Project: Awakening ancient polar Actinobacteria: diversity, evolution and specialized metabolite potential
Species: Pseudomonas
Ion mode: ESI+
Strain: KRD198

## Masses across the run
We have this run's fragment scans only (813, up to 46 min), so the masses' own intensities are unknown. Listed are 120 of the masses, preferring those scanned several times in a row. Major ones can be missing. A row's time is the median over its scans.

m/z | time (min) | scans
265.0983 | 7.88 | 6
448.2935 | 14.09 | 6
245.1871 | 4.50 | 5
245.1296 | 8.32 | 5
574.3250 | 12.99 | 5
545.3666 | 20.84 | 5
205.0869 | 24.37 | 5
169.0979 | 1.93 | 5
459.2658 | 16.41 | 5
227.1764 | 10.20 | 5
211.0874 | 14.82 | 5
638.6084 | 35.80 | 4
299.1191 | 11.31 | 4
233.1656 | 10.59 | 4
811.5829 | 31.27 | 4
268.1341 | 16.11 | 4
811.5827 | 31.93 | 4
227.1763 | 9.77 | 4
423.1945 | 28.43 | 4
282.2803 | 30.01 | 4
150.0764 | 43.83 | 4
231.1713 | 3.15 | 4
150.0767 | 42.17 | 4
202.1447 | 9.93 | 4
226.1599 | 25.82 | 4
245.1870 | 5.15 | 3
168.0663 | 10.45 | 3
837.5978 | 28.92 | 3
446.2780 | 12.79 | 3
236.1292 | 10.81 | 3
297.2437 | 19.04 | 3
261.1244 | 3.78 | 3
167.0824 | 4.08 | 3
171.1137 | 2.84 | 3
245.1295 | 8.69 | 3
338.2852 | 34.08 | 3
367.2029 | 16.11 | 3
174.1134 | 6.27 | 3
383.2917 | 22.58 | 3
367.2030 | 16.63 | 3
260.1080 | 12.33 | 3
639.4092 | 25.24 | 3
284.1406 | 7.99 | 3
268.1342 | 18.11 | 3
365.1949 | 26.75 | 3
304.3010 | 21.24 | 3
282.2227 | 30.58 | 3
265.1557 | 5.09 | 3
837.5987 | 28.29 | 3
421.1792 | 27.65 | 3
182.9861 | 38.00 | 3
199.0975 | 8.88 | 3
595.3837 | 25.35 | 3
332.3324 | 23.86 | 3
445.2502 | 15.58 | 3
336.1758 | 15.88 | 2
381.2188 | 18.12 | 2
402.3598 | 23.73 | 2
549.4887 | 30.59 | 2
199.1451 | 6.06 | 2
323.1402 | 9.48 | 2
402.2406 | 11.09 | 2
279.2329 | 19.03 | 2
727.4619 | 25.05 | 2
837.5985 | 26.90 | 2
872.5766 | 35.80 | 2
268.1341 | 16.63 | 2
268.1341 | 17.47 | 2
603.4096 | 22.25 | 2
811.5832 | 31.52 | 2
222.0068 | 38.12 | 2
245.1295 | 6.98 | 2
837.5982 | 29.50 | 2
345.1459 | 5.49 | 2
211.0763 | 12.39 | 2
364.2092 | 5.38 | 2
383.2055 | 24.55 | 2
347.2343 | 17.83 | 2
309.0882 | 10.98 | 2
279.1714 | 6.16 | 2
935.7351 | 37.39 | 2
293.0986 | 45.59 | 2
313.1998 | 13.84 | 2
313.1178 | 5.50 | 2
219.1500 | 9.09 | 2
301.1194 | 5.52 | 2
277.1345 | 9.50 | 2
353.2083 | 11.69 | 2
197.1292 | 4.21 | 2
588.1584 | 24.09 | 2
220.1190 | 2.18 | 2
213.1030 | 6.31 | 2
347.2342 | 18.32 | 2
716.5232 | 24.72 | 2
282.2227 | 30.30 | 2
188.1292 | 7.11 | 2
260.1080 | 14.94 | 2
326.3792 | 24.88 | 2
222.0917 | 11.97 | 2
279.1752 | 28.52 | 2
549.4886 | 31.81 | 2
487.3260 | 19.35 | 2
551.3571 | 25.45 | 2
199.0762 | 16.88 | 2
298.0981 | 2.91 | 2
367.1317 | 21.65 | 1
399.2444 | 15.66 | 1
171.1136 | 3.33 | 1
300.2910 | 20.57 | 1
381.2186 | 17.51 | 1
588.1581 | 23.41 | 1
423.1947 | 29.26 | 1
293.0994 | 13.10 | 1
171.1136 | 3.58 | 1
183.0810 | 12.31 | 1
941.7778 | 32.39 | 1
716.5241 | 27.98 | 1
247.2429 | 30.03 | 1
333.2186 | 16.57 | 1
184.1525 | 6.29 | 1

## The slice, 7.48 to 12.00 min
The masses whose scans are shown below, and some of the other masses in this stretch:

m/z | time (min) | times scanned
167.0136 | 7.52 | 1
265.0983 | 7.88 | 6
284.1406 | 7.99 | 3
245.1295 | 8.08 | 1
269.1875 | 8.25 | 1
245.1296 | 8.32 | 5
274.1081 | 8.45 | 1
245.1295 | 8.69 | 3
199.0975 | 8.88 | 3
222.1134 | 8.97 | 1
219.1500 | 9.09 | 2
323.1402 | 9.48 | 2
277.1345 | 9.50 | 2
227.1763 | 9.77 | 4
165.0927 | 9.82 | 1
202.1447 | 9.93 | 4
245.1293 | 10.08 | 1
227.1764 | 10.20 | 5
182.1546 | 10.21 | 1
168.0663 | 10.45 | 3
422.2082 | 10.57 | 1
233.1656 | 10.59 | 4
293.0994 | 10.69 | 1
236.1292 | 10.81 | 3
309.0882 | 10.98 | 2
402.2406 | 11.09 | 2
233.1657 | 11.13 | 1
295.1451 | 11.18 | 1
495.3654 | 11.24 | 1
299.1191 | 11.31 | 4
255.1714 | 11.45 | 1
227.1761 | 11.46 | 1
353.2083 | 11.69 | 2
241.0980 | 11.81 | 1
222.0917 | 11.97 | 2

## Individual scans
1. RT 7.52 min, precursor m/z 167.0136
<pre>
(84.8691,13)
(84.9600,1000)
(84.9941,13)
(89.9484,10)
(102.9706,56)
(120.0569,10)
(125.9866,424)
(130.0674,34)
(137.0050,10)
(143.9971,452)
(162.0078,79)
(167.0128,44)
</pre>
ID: Reads as inorganic or metal-containing ion. (p = 0.80)

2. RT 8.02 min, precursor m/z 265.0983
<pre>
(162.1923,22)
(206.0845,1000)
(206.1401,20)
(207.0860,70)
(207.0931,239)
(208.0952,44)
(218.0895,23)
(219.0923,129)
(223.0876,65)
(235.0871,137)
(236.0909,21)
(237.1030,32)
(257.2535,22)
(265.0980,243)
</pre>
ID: Tentatively Perlolyrine, OCc1ccc(-c2nccc3c2[nH]c2ccccc23)o1 (C16H12N2O2, [M+H]+). (p = 0.67).
Fragment ions:
- m/z 206.0845 C14H10N2+•
- m/z 207.0931 C14H11N2+ (C2H2O2 lost)
- m/z 219.0923 C15H11N2+ (CH2O2 lost)
- m/z 223.0876 C14H11N2O+ (C2H2O lost)
- m/z 235.0871 C15H11N2O+ (CH2O lost)
- m/z 265.0980 C16H13N2O2+ (precursor)
Structure candidates for C16H12N2O2 [M+H]+, most likely first:
- Perlolyrine, OCc1ccc(-c2nccc3c2[nH]c2ccccc23)o1 (0.67)
- [2-(9H-pyrido[3,4-b]indol-1-yl)furan-3-yl]methanol, OCc1ccoc1-c1nccc2c1[nH]c1ccccc12 (0.05)
- OCc1ccc(-c2nccc3[nH]c4ccccc4c23)o1 (0.04)
- not listed (0.24)

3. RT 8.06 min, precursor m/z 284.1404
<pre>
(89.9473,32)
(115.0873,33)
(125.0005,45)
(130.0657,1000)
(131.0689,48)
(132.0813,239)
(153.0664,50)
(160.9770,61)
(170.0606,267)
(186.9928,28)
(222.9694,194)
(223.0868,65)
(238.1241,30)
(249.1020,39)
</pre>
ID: [M+H]+ of C16H17N3O2. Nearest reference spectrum cyclo(L-Trp-L-Pro), O=C1NC(Cc2c[nH]c3ccccc23)C(=O)N2CCCC12; the fit is partial, so an isomer is as likely.
Fragment ions:
- m/z 115.0873 C5H11N2O+ (C11H7NO lost)
- m/z 130.0657 C9H8N+ (C7H10N2O2 lost)
- m/z 132.0813 C9H10N+ (C7H8N2O2 lost)
- m/z 153.0664 C7H9N2O2+ (C9H9N lost)
- m/z 170.0606 C11H8NO+ (C5H10N2O lost)

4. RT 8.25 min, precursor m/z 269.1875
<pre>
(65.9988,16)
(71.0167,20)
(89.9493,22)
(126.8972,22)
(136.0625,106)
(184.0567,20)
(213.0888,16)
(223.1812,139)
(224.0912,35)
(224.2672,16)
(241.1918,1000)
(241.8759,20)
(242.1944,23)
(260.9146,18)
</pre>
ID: Tentative composition C14H25N2O3+. (p = 0.58).
Fragment ions:
- m/z 136.0625 C7H8N2O+•
- m/z 223.1812 C13H23N2O+ (CH2O2 lost)
- m/z 241.1918 C13H25N2O2+ (CO lost)

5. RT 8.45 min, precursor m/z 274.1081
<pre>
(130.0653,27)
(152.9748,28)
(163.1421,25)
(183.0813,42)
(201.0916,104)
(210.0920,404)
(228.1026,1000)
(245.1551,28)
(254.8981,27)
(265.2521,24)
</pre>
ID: Ion C15H16NO4+, likely [M+H]+ of C15H15NO4; structure open. (p = 0.92).
Fragment ions:
- m/z 183.0813 C13H11O+ (C2H5NO3 lost)
- m/z 201.0916 C13H13O2+ (C2H3NO2 lost)
- m/z 210.0920 C14H12NO+ (CH2O2 + H2O lost)
- m/z 228.1026 C14H14NO2+ (CH2O2 lost)

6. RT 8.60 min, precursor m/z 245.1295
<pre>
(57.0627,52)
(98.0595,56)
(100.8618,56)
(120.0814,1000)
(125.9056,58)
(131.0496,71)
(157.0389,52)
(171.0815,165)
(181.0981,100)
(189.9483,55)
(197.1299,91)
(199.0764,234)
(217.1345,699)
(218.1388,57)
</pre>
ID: [M+H]+ of C14H16N2O2; probably cyclo(L-Phe-D-Pro), O=C1NC(Cc2ccccc2)C(=O)N2CCCC12 or a near isomer. (p = 0.88). Likely class: Carboxylic acids and derivatives.
Fragment ions:
- m/z 98.0595 C5H8NO+ (C9H9NO lost)
- m/z 120.0814 C8H10N+ (C6H7NO2 lost)
- m/z 131.0496 C9H7O+ (C5H10N2O lost)
- m/z 171.0815 C12H11O+ (C2H6N2O lost)
- m/z 181.0981 C9H13N2O2+ (C5H4 lost)
- m/z 199.0764 C13H11O2+ (CH6N2 lost)
- m/z 217.1345 C13H17N2O+ (CO lost)

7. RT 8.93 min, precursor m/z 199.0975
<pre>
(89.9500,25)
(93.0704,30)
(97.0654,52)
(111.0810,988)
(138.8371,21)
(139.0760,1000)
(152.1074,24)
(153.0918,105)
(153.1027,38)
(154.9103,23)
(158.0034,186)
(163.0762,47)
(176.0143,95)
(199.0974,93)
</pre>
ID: The ion is C10H15O4+. (p = 0.99).
Fragment ions:
- m/z 97.0654 C6H9O+ (C4H6O3 lost)
- m/z 111.0810 C7H11O+ (C3H4O3 lost)
- m/z 139.0760 C8H11O2+ (C2H4O2 lost)
- m/z 153.0918 C9H13O2+ (CH2O2 lost)
- m/z 163.0762 C10H11O2+ (2 H2O lost)
- m/z 199.0974 C10H15O4+ (precursor)

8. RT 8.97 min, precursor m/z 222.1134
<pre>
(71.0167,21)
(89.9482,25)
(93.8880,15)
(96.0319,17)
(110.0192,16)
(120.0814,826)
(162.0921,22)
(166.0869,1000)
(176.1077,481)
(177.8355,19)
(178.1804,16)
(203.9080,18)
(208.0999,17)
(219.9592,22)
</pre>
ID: Likely 3-phenyl-2-(propanoylamino)propanoic acid, CCC(=O)NC(Cc1ccccc1)C(=O)O (C12H15NO3, [M+H]+). (p = 0.74).
Fragment ions:
- m/z 120.0814 C8H10N+ phenylalanine immonium
- m/z 166.0869 C9H12NO2+ (piece *NC(Cc1ccccc1)C(=O)O)
- m/z 176.1077 C11H14NO+ (CH2O2 lost)
Structure candidates for C12H15NO3 [M+H]+, most likely first:
- 3-phenyl-2-(propanoylamino)propanoic acid, CCC(=O)NC(Cc1ccccc1)C(=O)O (0.74)
- not listed (0.26)

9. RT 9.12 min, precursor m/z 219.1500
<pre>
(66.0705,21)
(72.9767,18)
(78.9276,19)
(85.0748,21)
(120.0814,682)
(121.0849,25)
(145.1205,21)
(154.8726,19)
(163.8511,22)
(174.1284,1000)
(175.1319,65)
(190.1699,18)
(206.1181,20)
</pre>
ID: Ion C13H19N2O+, likely [M+H]+ of C13H18N2O; structure open. (p = 0.76).
Fragment ions:
- m/z 120.0814 C8H10N+ (C5H9NO lost)
- m/z 174.1284 C12H16N+ (CH3NO lost)

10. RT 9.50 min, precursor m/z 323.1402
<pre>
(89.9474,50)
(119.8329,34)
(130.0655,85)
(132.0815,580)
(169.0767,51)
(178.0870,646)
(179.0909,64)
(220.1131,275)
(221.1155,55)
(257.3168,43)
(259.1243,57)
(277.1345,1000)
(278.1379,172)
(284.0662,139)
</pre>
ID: Ion C19H19N2O3+, likely [M+H]+ of C19H18N2O3; structure open. (p = 0.97).
Fragment ions:
- m/z 130.0655 C9H8N+ (C10H11NO3 lost)
- m/z 132.0815 C9H10N+ (C10H9NO3 lost)
- m/z 169.0767 C11H9N2+ (C8H10O3 lost)
- m/z 178.0870 C10H12NO2+ (C9H7NO lost)
- m/z 220.1131 C16H14N+ (C3H5NO3 lost)
- m/z 259.1243 C18H15N2+ (CH2O2 + H2O lost)
- m/z 277.1345 C18H17N2O+ (CH2O2 lost)

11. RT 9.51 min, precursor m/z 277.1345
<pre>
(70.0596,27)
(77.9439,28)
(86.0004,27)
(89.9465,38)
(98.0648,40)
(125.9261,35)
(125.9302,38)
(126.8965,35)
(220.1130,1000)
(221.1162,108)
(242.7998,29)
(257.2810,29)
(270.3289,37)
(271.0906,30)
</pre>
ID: Tentative composition C18H17N2O+. (p = 0.89).
Fragment ions:
- m/z 220.1130 C16H14N+ (C2H3NO lost)

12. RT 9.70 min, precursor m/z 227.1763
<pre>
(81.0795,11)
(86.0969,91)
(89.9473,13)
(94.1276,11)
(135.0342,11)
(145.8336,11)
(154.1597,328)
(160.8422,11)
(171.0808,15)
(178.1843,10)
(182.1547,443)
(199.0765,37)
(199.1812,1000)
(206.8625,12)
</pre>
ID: Ion C12H23N2O2+, likely [M+H]+ of C12H22N2O2; structure open. (p = 0.99).
Fragment ions:
- m/z 86.0969 C5H12N+ (C7H11NO2 lost)
- m/z 154.1597 C10H20N+ (C2H3NO2 lost)
- m/z 182.1547 C11H20NO+ (CH3NO lost)
- m/z 199.1812 C11H23N2O+ (CO lost)
Structure candidates for C12H22N2O2 [M+H]+, most likely first:
- Cyclo(L-leucyl-leucyl), CC(C)CC1NC(=O)C(CC(C)C)NC1=O (0.28)
- Cyclo-(Leu-Ile), CCC(C)C1N=C(O)C(CC(C)C)N=C1O (0.14)
- cyclo(L-isoleucyl-isoleucyl), CCC(C)C1NC(=O)C(C(C)CC)NC1=O (0.07)
- not listed (0.51)

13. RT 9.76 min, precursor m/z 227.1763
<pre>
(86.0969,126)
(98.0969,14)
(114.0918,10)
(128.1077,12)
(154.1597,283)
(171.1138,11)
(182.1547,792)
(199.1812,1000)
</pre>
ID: Ion C12H23N2O2+, likely [M+H]+ of C12H22N2O2; structure open. (p = 0.99).
Fragment ions:
- m/z 86.0969 C5H12N+ (C7H11NO2 lost)
- m/z 154.1597 C10H20N+ (C2H3NO2 lost)
- m/z 182.1547 C11H20NO+ (CH3NO lost)
- m/z 199.1812 C11H23N2O+ (CO lost)
Structure candidates for C12H22N2O2 [M+H]+, most likely first:
- Cyclo(L-leucyl-leucyl), CC(C)CC1NC(=O)C(CC(C)C)NC1=O (0.28)
- Cyclo-(Leu-Ile), CCC(C)C1N=C(O)C(CC(C)C)N=C1O (0.14)
- cyclo(L-isoleucyl-isoleucyl), CCC(C)C1NC(=O)C(C(C)CC)NC1=O (0.07)
- not listed (0.51)

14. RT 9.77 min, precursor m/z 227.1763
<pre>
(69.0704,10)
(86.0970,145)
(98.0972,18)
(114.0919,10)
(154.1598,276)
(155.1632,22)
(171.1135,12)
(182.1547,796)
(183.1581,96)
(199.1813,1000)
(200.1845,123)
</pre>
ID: Ion C12H23N2O2+, likely [M+H]+ of C12H22N2O2; structure open. (p = 0.99). Likely class: Carboxylic acids and derivatives.
Fragment ions:
- m/z 86.0970 C5H12N+ (C7H11NO2 lost)
- m/z 154.1598 C10H20N+ (C2H3NO2 lost)
- m/z 182.1547 C11H20NO+ (CH3NO lost)
- m/z 199.1813 C11H23N2O+ (CO lost)
Structure candidates for C12H22N2O2 [M+H]+, most likely first:
- Cyclo(L-leucyl-leucyl), CC(C)CC1NC(=O)C(CC(C)C)NC1=O (0.28)
- Cyclo-(Leu-Ile), CCC(C)C1N=C(O)C(CC(C)C)N=C1O (0.14)
- cyclo(L-isoleucyl-isoleucyl), CCC(C)C1NC(=O)C(C(C)CC)NC1=O (0.07)
- not listed (0.51)

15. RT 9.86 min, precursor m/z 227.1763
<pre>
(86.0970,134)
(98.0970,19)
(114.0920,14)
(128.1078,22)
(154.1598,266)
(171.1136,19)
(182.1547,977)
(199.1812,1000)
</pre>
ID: Ion C12H23N2O2+, likely [M+H]+ of C12H22N2O2; structure open. (p = 0.99). Likely class: Carboxylic acids and derivatives.
Fragment ions:
- m/z 86.0970 C5H12N+ (C7H11NO2 lost)
- m/z 154.1598 C10H20N+ (C2H3NO2 lost)
- m/z 182.1547 C11H20NO+ (CH3NO lost)
- m/z 199.1812 C11H23N2O+ (CO lost)
Structure candidates for C12H22N2O2 [M+H]+, most likely first:
- Cyclo(L-leucyl-leucyl), CC(C)CC1NC(=O)C(CC(C)C)NC1=O (0.28)
- Cyclo-(Leu-Ile), CCC(C)C1N=C(O)C(CC(C)C)N=C1O (0.14)
- cyclo(L-isoleucyl-isoleucyl), CCC(C)C1NC(=O)C(C(C)CC)NC1=O (0.07)
- not listed (0.51)

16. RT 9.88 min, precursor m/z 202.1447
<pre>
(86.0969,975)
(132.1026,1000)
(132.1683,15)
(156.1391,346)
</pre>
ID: Ion C10H20NO3+, likely [M+H]+ of C10H19NO3; structure open. (p = 0.99).
Fragment ions:
- m/z 86.0969 C5H12N+ (C5H8O3 lost)
- m/z 132.1026 C6H14NO2+ (C4H6O lost)
- m/z 156.1391 C9H18NO+ (CH2O2 lost)

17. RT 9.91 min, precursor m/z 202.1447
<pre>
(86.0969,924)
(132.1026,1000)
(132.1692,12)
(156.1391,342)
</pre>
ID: Ion C10H20NO3+, likely [M+H]+ of C10H19NO3; structure open. (p = 0.99). Likely class: Carboxylic acids and derivatives.
Fragment ions:
- m/z 86.0969 C5H12N+ (C5H8O3 lost)
- m/z 132.1026 C6H14NO2+ (C4H6O lost)
- m/z 156.1391 C9H18NO+ (CH2O2 lost)

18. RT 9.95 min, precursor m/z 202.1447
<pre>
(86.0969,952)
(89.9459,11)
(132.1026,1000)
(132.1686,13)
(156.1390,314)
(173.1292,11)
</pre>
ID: Ion C10H20NO3+, likely [M+H]+ of C10H19NO3; structure open. (p = 0.99).
Fragment ions:
- m/z 86.0969 C5H12N+ (C5H8O3 lost)
- m/z 132.1026 C6H14NO2+ (C4H6O lost)
- m/z 156.1390 C9H18NO+ (CH2O2 lost)

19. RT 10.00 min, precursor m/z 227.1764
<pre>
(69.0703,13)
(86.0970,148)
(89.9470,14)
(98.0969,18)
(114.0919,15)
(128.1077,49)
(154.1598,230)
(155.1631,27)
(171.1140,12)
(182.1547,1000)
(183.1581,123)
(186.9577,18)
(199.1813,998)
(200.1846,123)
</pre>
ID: Ion C12H23N2O2+, likely [M+H]+ of C12H22N2O2; structure open. (p = 0.99).
Fragment ions:
- m/z 86.0970 C5H12N+ (C7H11NO2 lost)
- m/z 128.1077 C7H14NO+ (C5H9NO lost)
- m/z 154.1598 C10H20N+ (C2H3NO2 lost)
- m/z 182.1547 C11H20NO+ (CH3NO lost)
- m/z 199.1813 C11H23N2O+ (CO lost)
Structure candidates for C12H22N2O2 [M+H]+, most likely first:
- Cyclo(L-leucyl-leucyl), CC(C)CC1NC(=O)C(CC(C)C)NC1=O (0.28)
- Cyclo-(Leu-Ile), CCC(C)C1N=C(O)C(CC(C)C)N=C1O (0.14)
- cyclo(L-isoleucyl-isoleucyl), CCC(C)C1NC(=O)C(C(C)CC)NC1=O (0.07)
- not listed (0.51)

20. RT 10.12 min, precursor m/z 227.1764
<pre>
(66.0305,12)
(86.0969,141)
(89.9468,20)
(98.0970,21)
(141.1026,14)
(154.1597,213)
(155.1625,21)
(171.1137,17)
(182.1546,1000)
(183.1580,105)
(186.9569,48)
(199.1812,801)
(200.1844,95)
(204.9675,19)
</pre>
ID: Ion C12H23N2O2+, likely [M+H]+ of C12H22N2O2; structure open. (p = 0.98).
Fragment ions:
- m/z 86.0969 C5H12N+ (C7H11NO2 lost)
- m/z 154.1597 C10H20N+ (C2H3NO2 lost)
- m/z 182.1546 C11H20NO+ (CH3NO lost)
- m/z 199.1812 C11H23N2O+ (CO lost)
Structure candidates for C12H22N2O2 [M+H]+, most likely first:
- Cyclo(L-leucyl-leucyl), CC(C)CC1NC(=O)C(CC(C)C)NC1=O (0.28)
- Cyclo-(Leu-Ile), CCC(C)C1N=C(O)C(CC(C)C)N=C1O (0.14)
- cyclo(L-isoleucyl-isoleucyl), CCC(C)C1NC(=O)C(C(C)CC)NC1=O (0.07)
- not listed (0.51)

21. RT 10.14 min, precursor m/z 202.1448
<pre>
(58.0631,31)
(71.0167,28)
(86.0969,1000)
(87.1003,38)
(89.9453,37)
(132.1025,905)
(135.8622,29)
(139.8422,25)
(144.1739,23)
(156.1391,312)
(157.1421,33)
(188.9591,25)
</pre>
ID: Ion C10H20NO3+, likely [M+H]+ of C10H19NO3; structure open. (p = 0.98).
Fragment ions:
- m/z 86.0969 C5H12N+ (C5H8O3 lost)
- m/z 132.1025 C6H14NO2+ (C4H6O lost)
- m/z 156.1391 C9H18NO+ (CH2O2 lost)

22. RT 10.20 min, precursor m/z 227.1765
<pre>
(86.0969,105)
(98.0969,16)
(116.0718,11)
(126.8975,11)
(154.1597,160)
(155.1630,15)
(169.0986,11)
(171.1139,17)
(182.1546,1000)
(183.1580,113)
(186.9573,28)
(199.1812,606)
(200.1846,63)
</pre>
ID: Ion C12H23N2O2+, likely [M+H]+ of C12H22N2O2; structure open. (p = 0.99).
Fragment ions:
- m/z 86.0969 C5H12N+ (C7H11NO2 lost)
- m/z 154.1597 C10H20N+ (C2H3NO2 lost)
- m/z 182.1546 C11H20NO+ (CH3NO lost)
- m/z 199.1812 C11H23N2O+ (CO lost)
Structure candidates for C12H22N2O2 [M+H]+, most likely first:
- Cyclo(L-leucyl-leucyl), CC(C)CC1NC(=O)C(CC(C)C)NC1=O (0.28)
- Cyclo-(Leu-Ile), CCC(C)C1N=C(O)C(CC(C)C)N=C1O (0.14)
- cyclo(L-isoleucyl-isoleucyl), CCC(C)C1NC(=O)C(C(C)CC)NC1=O (0.07)
- not listed (0.51)

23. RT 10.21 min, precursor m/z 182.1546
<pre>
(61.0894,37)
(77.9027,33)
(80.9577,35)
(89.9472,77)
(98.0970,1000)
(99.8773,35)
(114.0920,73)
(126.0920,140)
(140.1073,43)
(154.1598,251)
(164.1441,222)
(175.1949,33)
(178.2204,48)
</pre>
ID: The ion is C11H20NO+. (p = 1.00).
Fragment ions:
- m/z 98.0970 C6H12N+ (C5H8O lost)
- m/z 114.0920 C6H12NO+ (C5H8 lost)
- m/z 126.0920 C7H12NO+ (C4H8 lost)
- m/z 140.1073 C8H14NO+ (C3H6 lost)
- m/z 154.1598 C10H20N+ (CO lost)
- m/z 164.1441 C11H18N+ (H2O lost)

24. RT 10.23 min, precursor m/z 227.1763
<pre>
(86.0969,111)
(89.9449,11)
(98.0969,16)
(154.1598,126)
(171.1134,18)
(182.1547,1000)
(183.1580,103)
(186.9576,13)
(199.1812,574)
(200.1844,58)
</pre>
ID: Ion C12H23N2O2+, likely [M+H]+ of C12H22N2O2; structure open. (p = 0.99). Likely class: Carboxylic acids and derivatives.
Fragment ions:
- m/z 86.0969 C5H12N+ (C7H11NO2 lost)
- m/z 154.1598 C10H20N+ (C2H3NO2 lost)
- m/z 182.1547 C11H20NO+ (CH3NO lost)
- m/z 199.1812 C11H23N2O+ (CO lost)
Structure candidates for C12H22N2O2 [M+H]+, most likely first:
- Cyclo(L-leucyl-leucyl), CC(C)CC1NC(=O)C(CC(C)C)NC1=O (0.28)
- Cyclo-(Leu-Ile), CCC(C)C1N=C(O)C(CC(C)C)N=C1O (0.14)
- cyclo(L-isoleucyl-isoleucyl), CCC(C)C1NC(=O)C(C(C)CC)NC1=O (0.07)
- not listed (0.51)

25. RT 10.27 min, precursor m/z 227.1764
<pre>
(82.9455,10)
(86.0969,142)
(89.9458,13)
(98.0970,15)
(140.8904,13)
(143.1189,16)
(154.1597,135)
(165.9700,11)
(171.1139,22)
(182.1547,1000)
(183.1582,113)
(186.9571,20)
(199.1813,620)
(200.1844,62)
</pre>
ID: Ion C12H23N2O2+, likely [M+H]+ of C12H22N2O2; structure open. (p = 0.99). Likely class: Carboxylic acids and derivatives.
Fragment ions:
- m/z 86.0969 C5H12N+ (C7H11NO2 lost)
- m/z 154.1597 C10H20N+ (C2H3NO2 lost)
- m/z 182.1547 C11H20NO+ (CH3NO lost)
- m/z 199.1813 C11H23N2O+ (CO lost)
Structure candidates for C12H22N2O2 [M+H]+, most likely first:
- Cyclo(L-leucyl-leucyl), CC(C)CC1NC(=O)C(CC(C)C)NC1=O (0.28)
- Cyclo-(Leu-Ile), CCC(C)C1N=C(O)C(CC(C)C)N=C1O (0.14)
- cyclo(L-isoleucyl-isoleucyl), CCC(C)C1NC(=O)C(C(C)CC)NC1=O (0.07)
- not listed (0.51)

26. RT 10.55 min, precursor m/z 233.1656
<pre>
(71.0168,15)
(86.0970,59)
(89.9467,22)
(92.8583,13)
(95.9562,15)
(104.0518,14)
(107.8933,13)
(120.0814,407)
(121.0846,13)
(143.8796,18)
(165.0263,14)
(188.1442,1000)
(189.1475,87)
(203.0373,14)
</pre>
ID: The ion is C14H21N2O+. Another ion of the same compound would help confirm this. (p = 0.93).
Fragment ions:
- m/z 86.0970 C5H12N+ (C9H9NO lost)
- m/z 120.0814 C8H10N+ (C6H11NO lost)
- m/z 188.1442 C13H18N+ (CH3NO lost)

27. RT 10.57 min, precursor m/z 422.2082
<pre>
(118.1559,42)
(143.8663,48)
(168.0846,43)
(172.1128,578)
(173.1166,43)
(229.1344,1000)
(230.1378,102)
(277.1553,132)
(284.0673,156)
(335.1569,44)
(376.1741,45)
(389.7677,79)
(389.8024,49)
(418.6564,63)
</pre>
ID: Tentative composition C24H28N3O4+. (p = 0.58).
Fragment ions:
- m/z 172.1128 C12H14N+
- m/z 229.1344 C14H17N2O+ (C10H11NO3 lost)
- m/z 277.1553 C15H21N2O3+ (C9H7NO lost)
- m/z 284.0673 C14H10N3O4+ (C10H18 lost)

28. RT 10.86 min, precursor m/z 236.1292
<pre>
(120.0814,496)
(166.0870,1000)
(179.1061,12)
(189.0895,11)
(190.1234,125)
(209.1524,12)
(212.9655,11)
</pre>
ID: Tentatively Phe-C4:0, CCCC(=O)NC(Cc1ccccc1)C(=O)O (C13H17NO3, [M+H]+). (p = 0.53). Likely class: Carboxylic acids and derivatives.
Fragment ions:
- m/z 120.0814 C8H10N+ (C5H8O3 lost)
- m/z 166.0870 C9H12NO2+ (C4H6O lost)
- m/z 190.1234 C12H16NO+ (CH2O2 lost)
Structure candidates for C13H17NO3 [M+H]+, most likely first:
- Phe-C4:0, CCCC(=O)NC(Cc1ccccc1)C(=O)O (0.53)
- 2-(2-methylpropanoylamino)-3-phenylpropanoic acid, CC(C)C(=O)NC(Cc1ccccc1)C(=O)O (0.18)
- not listed (0.29)

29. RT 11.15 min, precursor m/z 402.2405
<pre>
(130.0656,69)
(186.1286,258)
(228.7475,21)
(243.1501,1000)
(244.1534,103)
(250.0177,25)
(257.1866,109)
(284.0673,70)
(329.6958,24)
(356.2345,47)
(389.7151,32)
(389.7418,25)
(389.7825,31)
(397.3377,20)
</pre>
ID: Ion C22H32N3O4+, likely [M+H]+ of C22H31N3O4; structure open. (p = 0.98). Likely class: Carboxylic acids and derivatives.
Fragment ions:
- m/z 130.0656 C9H8N+
- m/z 186.1286 C13H16N+
- m/z 243.1501 C15H19N2O+ (C7H13NO3 lost)
- m/z 257.1866 C13H25N2O3+ (C9H7NO lost)
- m/z 356.2345 C21H30N3O2+ (CH2O2 lost)

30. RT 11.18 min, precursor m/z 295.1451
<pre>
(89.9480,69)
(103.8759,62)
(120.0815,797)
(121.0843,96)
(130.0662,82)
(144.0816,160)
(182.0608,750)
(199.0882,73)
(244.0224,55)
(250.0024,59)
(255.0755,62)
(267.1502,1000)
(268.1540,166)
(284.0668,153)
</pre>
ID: Ion C18H19N2O2+, likely [M+H]+ of C18H18N2O2; structure open. (p = 0.78).
Fragment ions:
- m/z 120.0815 C8H10N+ (C10H9NO2 lost)
- m/z 130.0662 C9H8N+ (C9H11NO2 lost)
- m/z 144.0816 C10H10N+ (C8H9NO2 lost)
- m/z 182.0608 C12H8NO+ (C6H11NO lost)
- m/z 267.1502 C17H19N2O+ (CO lost)

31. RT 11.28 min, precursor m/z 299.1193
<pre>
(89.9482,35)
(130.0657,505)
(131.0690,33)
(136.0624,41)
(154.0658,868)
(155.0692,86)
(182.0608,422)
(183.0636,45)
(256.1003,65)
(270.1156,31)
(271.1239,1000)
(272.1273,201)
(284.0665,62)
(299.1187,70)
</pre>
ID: The ion is C20H15N2O+. (p = 0.93).
Fragment ions:
- m/z 130.0657 C9H8N+ (C11H7NO lost)
- m/z 154.0658 C11H8N+ (C9H7NO lost)
- m/z 182.0608 C12H8NO+ (C8H7N lost)
- m/z 271.1239 C19H15N2+ (CO lost)
- m/z 299.1187 C20H15N2O+ (precursor)

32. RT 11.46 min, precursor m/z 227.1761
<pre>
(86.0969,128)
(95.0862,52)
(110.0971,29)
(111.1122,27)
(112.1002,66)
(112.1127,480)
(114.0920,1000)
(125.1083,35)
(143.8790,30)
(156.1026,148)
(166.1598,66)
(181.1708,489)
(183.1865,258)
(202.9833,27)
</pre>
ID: Tentative composition C12H23N2O2+. (p = 0.87).
Fragment ions:
- m/z 86.0969 C5H12N+ (C7H11NO2 lost)
- m/z 95.0862 C7H11+ (C5H12N2O2 lost)
- m/z 112.1127 C7H14N+ (C5H9NO2 lost)
- m/z 114.0920 C6H12NO+ (C6H11NO lost)
- m/z 156.1026 C8H14NO2+ (C4H9N lost)
- m/z 166.1598 C11H20N+ (CH3NO2 lost)
- m/z 181.1708 C11H21N2+ (CH2O2 lost)
- m/z 183.1865 C11H23N2+ (CO2 lost)

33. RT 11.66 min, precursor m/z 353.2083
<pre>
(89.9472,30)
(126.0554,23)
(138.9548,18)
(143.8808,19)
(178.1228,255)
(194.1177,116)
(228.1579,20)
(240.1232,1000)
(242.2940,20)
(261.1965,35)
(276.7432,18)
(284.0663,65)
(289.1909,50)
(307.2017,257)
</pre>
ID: Ion C18H29N2O5+, likely [M+H]+ of C18H28N2O5; structure open. (p = 0.90). Likely class: Carboxylic acids and derivatives.
Fragment ions:
- m/z 178.1228 C11H16NO+ (C7H13NO4 lost)
- m/z 194.1177 C11H16NO2+ (C7H13NO3 lost)
- m/z 240.1232 C12H18NO4+ (C6H11NO lost)
- m/z 289.1909 C17H25N2O2+ (CH2O2 + H2O lost)
- m/z 307.2017 C17H27N2O3+ (CH2O2 lost)

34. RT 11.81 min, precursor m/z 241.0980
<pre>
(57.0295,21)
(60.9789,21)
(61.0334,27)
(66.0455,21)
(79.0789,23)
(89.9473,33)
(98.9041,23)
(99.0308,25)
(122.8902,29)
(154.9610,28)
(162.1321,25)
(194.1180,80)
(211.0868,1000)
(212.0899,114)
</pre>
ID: Tentative composition C14H13N2O2+. This scan alone may not settle the call. (p = 0.72).
Fragment ions:
- m/z 211.0868 C13H11N2O+ (CH2O lost)

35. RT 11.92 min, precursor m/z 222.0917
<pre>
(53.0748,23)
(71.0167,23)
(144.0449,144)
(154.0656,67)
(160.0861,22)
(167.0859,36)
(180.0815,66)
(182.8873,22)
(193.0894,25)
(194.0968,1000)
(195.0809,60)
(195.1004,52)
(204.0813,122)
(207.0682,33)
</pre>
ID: Ion C15H12NO+, likely [M+H]+ of C15H11NO; structure open. (p = 0.72).
Fragment ions:
- m/z 144.0449 C9H6NO+ (C6H6 lost)
- m/z 154.0656 C11H8N+ (C4H4O lost)
- m/z 180.0815 C13H10N+ (C2H2O lost)
- m/z 194.0968 C14H12N+ (CO lost)
- m/z 195.0809 C14H11O+ (HCN lost)
- m/z 204.0813 C15H10N+ (H2O lost)

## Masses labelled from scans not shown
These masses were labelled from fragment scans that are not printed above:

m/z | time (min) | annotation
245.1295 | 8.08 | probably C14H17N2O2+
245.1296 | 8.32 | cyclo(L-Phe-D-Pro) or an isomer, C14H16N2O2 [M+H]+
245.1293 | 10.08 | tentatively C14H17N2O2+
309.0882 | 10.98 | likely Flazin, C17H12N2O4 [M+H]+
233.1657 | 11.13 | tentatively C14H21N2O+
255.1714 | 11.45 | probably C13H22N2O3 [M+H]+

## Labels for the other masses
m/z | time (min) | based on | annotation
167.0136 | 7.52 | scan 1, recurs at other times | probably an inorganic or metal-containing ion (perhaps background, or a peak's tail)
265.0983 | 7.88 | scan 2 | tentatively Perlolyrine, C16H12N2O2 [M+H]+
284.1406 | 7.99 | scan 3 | tentatively cyclo(L-Trp-L-Pro) or an isomer, C16H17N3O2 [M+H]+
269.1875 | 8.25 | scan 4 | tentatively C14H25N2O3+
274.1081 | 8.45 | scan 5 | probably C15H15NO4 [M+H]+
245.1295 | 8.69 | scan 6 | likely cyclo(L-Phe-D-Pro) or an isomer, C14H16N2O2 [M+H]+
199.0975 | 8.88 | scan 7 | C10H15O4+
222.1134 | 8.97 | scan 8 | likely 3-phenyl-2-(propanoylamino)propanoic acid, C12H15NO3 [M+H]+
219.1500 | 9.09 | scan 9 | probably C13H18N2O [M+H]+
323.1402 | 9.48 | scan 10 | probably C19H18N2O3 [M+H]+
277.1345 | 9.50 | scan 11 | tentatively C18H17N2O+
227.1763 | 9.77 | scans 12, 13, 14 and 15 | probably C12H22N2O2 [M+H]+
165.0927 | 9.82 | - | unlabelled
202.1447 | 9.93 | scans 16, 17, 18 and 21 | probably C10H19NO3 [M+H]+
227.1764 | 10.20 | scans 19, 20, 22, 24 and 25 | probably C12H22N2O2 [M+H]+
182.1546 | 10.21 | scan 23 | C11H20NO+
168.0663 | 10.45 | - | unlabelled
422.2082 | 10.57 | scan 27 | tentatively C24H28N3O4+
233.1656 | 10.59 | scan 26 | probably C14H21N2O+
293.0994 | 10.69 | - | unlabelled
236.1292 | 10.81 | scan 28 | tentatively Phe-C4:0, C13H17NO3 [M+H]+
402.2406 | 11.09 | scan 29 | probably C22H31N3O4 [M+H]+
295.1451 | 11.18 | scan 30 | probably C18H18N2O2 [M+H]+
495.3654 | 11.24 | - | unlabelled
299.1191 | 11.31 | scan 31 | C20H15N2O+
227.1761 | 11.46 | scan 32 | tentatively C12H23N2O2+
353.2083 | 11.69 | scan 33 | probably C18H28N2O5 [M+H]+
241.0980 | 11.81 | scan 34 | tentatively C14H13N2O2+
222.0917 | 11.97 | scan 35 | probably C15H11NO [M+H]+